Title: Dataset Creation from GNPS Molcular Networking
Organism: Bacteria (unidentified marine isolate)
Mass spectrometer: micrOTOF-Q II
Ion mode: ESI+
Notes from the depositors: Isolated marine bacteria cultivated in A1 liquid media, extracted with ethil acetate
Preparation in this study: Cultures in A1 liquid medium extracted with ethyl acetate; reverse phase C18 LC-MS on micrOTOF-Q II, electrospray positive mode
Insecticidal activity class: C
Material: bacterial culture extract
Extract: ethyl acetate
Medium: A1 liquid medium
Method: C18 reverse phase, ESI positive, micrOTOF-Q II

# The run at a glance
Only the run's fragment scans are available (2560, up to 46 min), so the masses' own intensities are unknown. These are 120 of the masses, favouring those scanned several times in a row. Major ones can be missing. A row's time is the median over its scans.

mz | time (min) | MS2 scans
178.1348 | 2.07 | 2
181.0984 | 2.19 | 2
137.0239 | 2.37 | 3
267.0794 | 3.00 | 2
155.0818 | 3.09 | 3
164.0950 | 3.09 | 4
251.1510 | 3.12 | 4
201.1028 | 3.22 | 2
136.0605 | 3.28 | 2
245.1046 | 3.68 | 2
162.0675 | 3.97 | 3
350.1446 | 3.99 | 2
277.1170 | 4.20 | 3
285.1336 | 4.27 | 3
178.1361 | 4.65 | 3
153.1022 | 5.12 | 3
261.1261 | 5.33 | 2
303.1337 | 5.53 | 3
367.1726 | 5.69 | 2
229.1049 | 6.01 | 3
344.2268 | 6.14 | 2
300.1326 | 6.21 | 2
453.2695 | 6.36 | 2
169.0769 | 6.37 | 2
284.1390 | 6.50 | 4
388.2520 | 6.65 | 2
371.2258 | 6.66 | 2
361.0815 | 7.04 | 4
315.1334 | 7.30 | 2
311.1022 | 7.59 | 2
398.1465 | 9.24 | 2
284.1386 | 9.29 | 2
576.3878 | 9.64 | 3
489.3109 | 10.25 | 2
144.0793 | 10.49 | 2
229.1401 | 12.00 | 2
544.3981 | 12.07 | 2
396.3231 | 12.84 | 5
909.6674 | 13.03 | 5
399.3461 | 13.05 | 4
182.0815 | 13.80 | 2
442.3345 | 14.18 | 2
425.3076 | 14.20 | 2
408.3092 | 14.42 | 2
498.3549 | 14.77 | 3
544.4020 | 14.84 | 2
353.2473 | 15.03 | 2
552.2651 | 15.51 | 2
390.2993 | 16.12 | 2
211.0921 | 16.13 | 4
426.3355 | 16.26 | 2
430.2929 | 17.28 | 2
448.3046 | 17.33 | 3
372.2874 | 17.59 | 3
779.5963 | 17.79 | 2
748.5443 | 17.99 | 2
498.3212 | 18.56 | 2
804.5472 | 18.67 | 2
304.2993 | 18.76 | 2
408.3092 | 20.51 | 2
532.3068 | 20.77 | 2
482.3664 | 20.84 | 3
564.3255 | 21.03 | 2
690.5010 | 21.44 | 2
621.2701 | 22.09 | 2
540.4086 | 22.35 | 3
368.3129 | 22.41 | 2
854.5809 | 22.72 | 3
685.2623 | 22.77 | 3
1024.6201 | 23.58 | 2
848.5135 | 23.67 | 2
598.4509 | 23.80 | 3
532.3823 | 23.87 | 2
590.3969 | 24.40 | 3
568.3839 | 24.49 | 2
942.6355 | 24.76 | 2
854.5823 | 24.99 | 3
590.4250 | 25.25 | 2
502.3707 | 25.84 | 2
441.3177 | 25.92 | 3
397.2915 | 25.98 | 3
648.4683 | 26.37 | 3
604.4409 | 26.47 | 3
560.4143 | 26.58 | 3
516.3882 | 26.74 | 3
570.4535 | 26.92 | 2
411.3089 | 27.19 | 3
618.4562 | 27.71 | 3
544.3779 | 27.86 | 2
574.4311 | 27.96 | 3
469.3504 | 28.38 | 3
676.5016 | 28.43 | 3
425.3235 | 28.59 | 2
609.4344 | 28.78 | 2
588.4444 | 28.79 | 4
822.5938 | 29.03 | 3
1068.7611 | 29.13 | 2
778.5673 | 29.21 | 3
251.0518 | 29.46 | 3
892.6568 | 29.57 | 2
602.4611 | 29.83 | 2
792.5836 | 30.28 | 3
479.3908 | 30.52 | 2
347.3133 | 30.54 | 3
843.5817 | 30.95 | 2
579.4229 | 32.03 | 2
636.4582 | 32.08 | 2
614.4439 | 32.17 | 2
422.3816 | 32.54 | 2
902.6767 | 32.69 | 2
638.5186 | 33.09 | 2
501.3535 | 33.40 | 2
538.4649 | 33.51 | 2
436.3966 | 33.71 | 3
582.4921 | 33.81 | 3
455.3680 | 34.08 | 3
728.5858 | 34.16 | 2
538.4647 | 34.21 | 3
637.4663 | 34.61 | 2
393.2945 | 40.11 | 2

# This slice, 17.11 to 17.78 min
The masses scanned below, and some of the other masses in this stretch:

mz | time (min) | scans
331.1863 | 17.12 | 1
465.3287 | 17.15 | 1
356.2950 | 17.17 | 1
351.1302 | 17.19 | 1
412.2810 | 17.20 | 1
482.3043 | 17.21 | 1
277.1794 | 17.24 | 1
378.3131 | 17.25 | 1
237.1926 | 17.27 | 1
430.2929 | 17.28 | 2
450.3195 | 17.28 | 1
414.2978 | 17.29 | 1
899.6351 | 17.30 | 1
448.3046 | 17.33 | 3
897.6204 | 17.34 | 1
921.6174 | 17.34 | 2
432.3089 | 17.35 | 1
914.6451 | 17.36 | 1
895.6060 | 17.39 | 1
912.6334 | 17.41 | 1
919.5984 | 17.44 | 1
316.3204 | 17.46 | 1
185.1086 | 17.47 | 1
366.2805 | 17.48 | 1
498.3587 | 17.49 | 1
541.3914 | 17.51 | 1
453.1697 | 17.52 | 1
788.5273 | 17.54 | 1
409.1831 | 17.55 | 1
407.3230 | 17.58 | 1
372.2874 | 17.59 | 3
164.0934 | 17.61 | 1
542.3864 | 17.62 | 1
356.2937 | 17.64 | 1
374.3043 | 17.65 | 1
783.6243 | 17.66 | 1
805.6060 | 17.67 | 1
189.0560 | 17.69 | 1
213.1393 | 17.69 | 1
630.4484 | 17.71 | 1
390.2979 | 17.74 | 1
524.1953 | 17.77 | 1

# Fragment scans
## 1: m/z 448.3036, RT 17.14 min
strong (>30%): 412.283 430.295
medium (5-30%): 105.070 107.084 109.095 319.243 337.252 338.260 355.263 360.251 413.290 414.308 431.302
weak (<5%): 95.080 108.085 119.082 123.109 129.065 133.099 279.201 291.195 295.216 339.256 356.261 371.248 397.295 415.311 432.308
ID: Mass differences fit 2 H2O to 412.283. Likely formula C26H41NO5 ([M+H]+, ion C26H42NO5+). Likely class: Steroids and steroid derivatives.
Possible structures for C26H41NO5 [M+H]+ (probability): CC(CCC(=O)NCC(=O)O)C1CCC2C3CCC4CC(=O)CCC4(C)C3CC(O)C12C (in silico) 8%; CC(CCC(=O)NCC(=O)O)C1CCC2C3C(O)CC4CC(=O)CCC4(C)C3CCC12C (in silico) 4%; not listed 88%

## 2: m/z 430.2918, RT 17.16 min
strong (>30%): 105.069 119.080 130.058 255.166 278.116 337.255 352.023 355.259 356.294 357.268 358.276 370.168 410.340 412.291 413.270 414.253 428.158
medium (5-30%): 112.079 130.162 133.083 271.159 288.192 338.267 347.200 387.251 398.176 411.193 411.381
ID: Appears at about the same time as scan 1, and together they fit one molecule, C26H41NO5, as [M+H]+ there and [M+H-H2O]+ here. That would make the ion C26H40NO4+.

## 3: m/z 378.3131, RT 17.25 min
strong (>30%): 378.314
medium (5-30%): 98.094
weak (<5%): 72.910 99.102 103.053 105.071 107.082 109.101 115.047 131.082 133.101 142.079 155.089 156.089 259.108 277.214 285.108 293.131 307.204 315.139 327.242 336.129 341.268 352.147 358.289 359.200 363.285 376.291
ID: Small ions: 109.101 C8H13+, 98.094 C6H12N+. Candidate ion formulas, none certain: C22H40N3O2+, score 0.16. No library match.

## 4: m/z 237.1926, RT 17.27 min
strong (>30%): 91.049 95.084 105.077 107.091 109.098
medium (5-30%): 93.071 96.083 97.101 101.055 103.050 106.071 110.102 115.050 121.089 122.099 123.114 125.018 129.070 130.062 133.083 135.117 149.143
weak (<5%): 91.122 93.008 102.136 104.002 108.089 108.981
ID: Small ions: 97.101 C7H13+. Formula: undetermined. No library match.

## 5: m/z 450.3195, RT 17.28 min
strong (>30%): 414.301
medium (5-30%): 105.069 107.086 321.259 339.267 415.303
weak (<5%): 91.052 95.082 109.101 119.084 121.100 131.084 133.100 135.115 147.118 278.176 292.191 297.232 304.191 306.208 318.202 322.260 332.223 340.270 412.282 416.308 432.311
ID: Composition C26H44NO5+; not identified further. Likely class: Steroids and steroid derivatives.

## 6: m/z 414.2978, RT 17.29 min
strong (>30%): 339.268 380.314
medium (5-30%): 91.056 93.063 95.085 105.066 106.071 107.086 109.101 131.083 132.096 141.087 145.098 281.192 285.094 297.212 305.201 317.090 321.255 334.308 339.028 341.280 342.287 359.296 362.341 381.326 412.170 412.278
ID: Best ion formula, uncertain: C26H40NO3+. This scan alone may not settle the call.

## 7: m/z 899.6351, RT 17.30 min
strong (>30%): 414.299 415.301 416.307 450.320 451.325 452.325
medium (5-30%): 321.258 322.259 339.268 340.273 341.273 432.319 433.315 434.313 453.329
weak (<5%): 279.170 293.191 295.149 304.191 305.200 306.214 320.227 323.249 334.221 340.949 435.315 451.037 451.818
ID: Composition C52H87N2O10+; not identified further. Likely class: Steroids and steroid derivatives.

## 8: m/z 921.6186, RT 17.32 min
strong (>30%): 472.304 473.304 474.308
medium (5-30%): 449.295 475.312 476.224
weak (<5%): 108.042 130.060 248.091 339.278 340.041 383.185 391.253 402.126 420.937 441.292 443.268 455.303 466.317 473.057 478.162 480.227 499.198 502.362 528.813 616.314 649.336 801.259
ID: Best ion formula, uncertain: C52H86N2NaO10+.

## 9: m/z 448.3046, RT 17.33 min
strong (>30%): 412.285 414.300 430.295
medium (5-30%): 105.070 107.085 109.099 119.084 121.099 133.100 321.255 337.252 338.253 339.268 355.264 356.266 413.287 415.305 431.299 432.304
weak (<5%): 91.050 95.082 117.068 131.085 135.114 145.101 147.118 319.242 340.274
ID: Mass differences fit H2O to 430.295, 2 H2O to 412.285. Composition C26H42NO5+; not identified further.

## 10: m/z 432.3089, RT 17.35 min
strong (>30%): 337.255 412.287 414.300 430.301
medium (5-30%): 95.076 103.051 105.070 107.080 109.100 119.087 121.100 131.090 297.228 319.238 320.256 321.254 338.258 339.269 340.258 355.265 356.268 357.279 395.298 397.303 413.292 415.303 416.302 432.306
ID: Best ion formula, uncertain: C26H42NO4+.

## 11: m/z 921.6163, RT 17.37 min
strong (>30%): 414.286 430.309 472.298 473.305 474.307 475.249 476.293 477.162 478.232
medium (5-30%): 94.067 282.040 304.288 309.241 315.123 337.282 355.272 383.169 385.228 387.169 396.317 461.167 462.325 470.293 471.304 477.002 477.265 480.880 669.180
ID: Best ion formula, uncertain: C52H86N2NaO10+. This scan alone may not settle the call.
Possible structures for C26H43NO5 [2M+Na]+ (probability): Glycoursodeoxycholic acid, CC(CCC(=O)NCC(=O)O)C1CCC2C3C(O)CC4CC(O)CCC4(C)C3CCC12C 20%; glycodeoxycholic acid, CC(CCC(=O)NCC(=O)O)C1CCC2C3CCC4CC(O)CCC4(C)C3CC(O)C12C 5%; not listed 75%

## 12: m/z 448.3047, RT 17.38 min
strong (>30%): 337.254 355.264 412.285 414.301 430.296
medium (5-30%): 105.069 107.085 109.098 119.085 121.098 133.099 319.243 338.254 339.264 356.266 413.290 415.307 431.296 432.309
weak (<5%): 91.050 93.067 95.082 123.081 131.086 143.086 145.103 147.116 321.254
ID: Mass differences fit 2 H2O to 412.285. Likely formula C26H41NO5 ([M+H]+, ion C26H42NO5+). Likely class: Steroids and steroid derivatives.
Possible structures for C26H41NO5 [M+H]+ (probability): CC(CCC(=O)NCC(=O)O)C1CCC2C3CCC4CC(=O)CCC4(C)C3CC(O)C12C (in silico) 8%; CC(CCC(=O)NCC(=O)O)C1CCC2C3C(O)CC4CC(=O)CCC4(C)C3CCC12C (in silico) 4%; not listed 88%

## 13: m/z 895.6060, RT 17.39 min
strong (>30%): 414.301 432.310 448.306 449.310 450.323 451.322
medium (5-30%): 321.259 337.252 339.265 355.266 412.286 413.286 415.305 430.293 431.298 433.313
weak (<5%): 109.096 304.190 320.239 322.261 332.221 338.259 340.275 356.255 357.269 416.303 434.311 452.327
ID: This mass peaks at the same time as that of scan 1, and the two masses fit one molecule, C26H41NO5, as [M+H]+ there and [2M+H]+ here. So this ion is probably C52H83N2O10+.

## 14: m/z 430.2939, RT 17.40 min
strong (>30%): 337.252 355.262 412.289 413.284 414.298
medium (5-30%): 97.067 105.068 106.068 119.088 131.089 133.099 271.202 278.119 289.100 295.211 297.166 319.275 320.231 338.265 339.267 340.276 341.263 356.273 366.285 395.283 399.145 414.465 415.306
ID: This mass peaks at the same time as that of scan 1, and together they fit one molecule, C26H41NO5, as [M+H]+ there and [M+H-H2O]+ here. That would make the ion C26H40NO4+.

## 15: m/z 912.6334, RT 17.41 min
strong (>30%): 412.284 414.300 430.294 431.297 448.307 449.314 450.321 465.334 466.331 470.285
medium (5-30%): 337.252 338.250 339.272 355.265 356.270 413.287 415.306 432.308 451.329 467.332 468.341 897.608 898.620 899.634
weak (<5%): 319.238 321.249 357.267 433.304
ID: This mass peaks at the same time as that of scan 1, and the two masses fit one molecule, C26H41NO5, as [M+H]+ there and [2M+NH4]+ here. So this ion is probably C52H86N3O10+.

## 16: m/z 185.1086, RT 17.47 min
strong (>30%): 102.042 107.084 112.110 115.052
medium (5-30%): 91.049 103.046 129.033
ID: Best ion formula, uncertain: C12H13N2+. This scan alone may not settle the call. Much of the strong signal is not assigned to this ion.

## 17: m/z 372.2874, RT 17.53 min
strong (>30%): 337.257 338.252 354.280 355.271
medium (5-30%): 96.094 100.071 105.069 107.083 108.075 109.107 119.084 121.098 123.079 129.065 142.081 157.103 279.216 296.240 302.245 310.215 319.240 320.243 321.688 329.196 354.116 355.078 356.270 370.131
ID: Composition C24H38NO2+; not identified further. This scan alone may not settle the call.

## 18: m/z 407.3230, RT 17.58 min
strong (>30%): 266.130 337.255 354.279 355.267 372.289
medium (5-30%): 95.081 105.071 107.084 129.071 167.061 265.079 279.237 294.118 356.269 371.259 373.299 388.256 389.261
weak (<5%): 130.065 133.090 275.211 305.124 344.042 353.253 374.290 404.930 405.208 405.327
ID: Likely formula C24H39NO3 ([M+NH4]+, ion C24H43N2O3+). Likely class: Steroids and steroid derivatives.

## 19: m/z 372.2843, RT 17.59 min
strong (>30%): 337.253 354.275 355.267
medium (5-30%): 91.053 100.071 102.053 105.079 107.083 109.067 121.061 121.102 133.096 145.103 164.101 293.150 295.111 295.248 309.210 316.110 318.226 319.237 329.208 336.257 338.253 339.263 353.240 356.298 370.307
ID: Comes out with scan 18, and the two masses fit one molecule, C24H39NO3, as [M+NH4]+ there and [M+H-H2O]+ here. Without that clue: Small ions: 121.102 C9H13+, 102.053 C4H8NO2+. Formula: undetermined. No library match.

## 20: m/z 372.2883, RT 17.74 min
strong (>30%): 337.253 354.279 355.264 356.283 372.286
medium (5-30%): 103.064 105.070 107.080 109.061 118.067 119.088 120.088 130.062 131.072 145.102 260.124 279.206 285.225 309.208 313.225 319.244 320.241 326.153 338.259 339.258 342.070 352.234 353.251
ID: Elutes with scan 18, and the two masses fit one molecule, C24H39NO3, as [M+NH4]+ there and [M+H-H2O]+ here. That would make the ion C24H38NO2+.

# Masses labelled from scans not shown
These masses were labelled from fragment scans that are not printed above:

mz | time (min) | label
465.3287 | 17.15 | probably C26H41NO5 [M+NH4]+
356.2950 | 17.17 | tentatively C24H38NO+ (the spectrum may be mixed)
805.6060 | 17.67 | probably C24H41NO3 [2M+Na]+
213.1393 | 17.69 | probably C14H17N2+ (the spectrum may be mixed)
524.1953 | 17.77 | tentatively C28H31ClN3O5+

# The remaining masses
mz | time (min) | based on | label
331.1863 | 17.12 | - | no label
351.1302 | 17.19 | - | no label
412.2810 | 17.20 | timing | probably [M+H-2H2O]+ of the molecule that gives 465.3287 (C26H41NO5)
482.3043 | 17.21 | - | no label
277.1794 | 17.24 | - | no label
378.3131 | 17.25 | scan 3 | no label
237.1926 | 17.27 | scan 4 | no label
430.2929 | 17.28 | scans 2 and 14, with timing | probably [M+H-H2O]+ of the molecule that gives 448.3046 (C26H41NO5)
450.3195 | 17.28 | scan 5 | C26H44NO5+
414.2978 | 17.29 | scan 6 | tentatively C26H40NO3+
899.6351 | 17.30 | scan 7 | C52H87N2O10+
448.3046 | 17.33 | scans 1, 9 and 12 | probably C26H41NO5 [M+H]+
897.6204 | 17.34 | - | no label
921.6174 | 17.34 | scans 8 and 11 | tentatively C52H86N2NaO10+
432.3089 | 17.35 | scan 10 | tentatively C26H42NO4+
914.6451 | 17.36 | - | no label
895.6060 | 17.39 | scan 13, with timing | probably [2M+H]+ of the molecule that gives 448.3046 (C26H41NO5)
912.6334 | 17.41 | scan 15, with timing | probably [2M+NH4]+ of the molecule that gives 448.3046 (C26H41NO5)
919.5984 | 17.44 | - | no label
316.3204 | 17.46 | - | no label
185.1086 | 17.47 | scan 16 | tentatively C12H13N2+ (the spectrum may be mixed)
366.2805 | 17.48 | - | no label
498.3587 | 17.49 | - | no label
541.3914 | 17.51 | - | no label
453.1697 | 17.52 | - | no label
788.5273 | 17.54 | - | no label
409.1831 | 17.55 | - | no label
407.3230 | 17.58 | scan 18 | probably C24H39NO3 [M+NH4]+
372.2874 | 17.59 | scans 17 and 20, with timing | probably [M+H-H2O]+ of the molecule that gives 407.3230 (C24H39NO3)
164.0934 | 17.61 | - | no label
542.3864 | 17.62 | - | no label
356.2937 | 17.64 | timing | probably [M+H-2H2O]+ of the molecule that gives 805.6060 (C24H41NO3)
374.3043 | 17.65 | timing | probably [M+H-H2O]+ of the molecule that gives 805.6060 (C24H41NO3)
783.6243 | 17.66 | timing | probably [2M+H]+ of the molecule that gives 805.6060 (C24H41NO3)
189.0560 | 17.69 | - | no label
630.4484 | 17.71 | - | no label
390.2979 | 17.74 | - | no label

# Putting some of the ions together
- At 17.15 min, 2 masses probably come from one molecule, C26H41NO5: 465.3287 [M+NH4]+ and 412.2810 [M+H-2H2O]+.
- At 17.33 min, 4 masses probably come from one molecule, C26H41NO5: 448.3046 [M+H]+, 430.2929 [M+H-H2O]+, 895.6060 [2M+H]+ and 912.6334 [2M+NH4]+.
- At 17.58 min, 2 masses probably come from one molecule, C24H39NO3: 407.3230 [M+NH4]+ and 372.2874 [M+H-H2O]+.
- At 17.67 min, 4 masses probably come from one molecule, C24H41NO3: 805.6060 [2M+Na]+, 374.3043 [M+H-H2O]+, 356.2937 [M+H-2H2O]+ and 783.6243 [2M+H]+.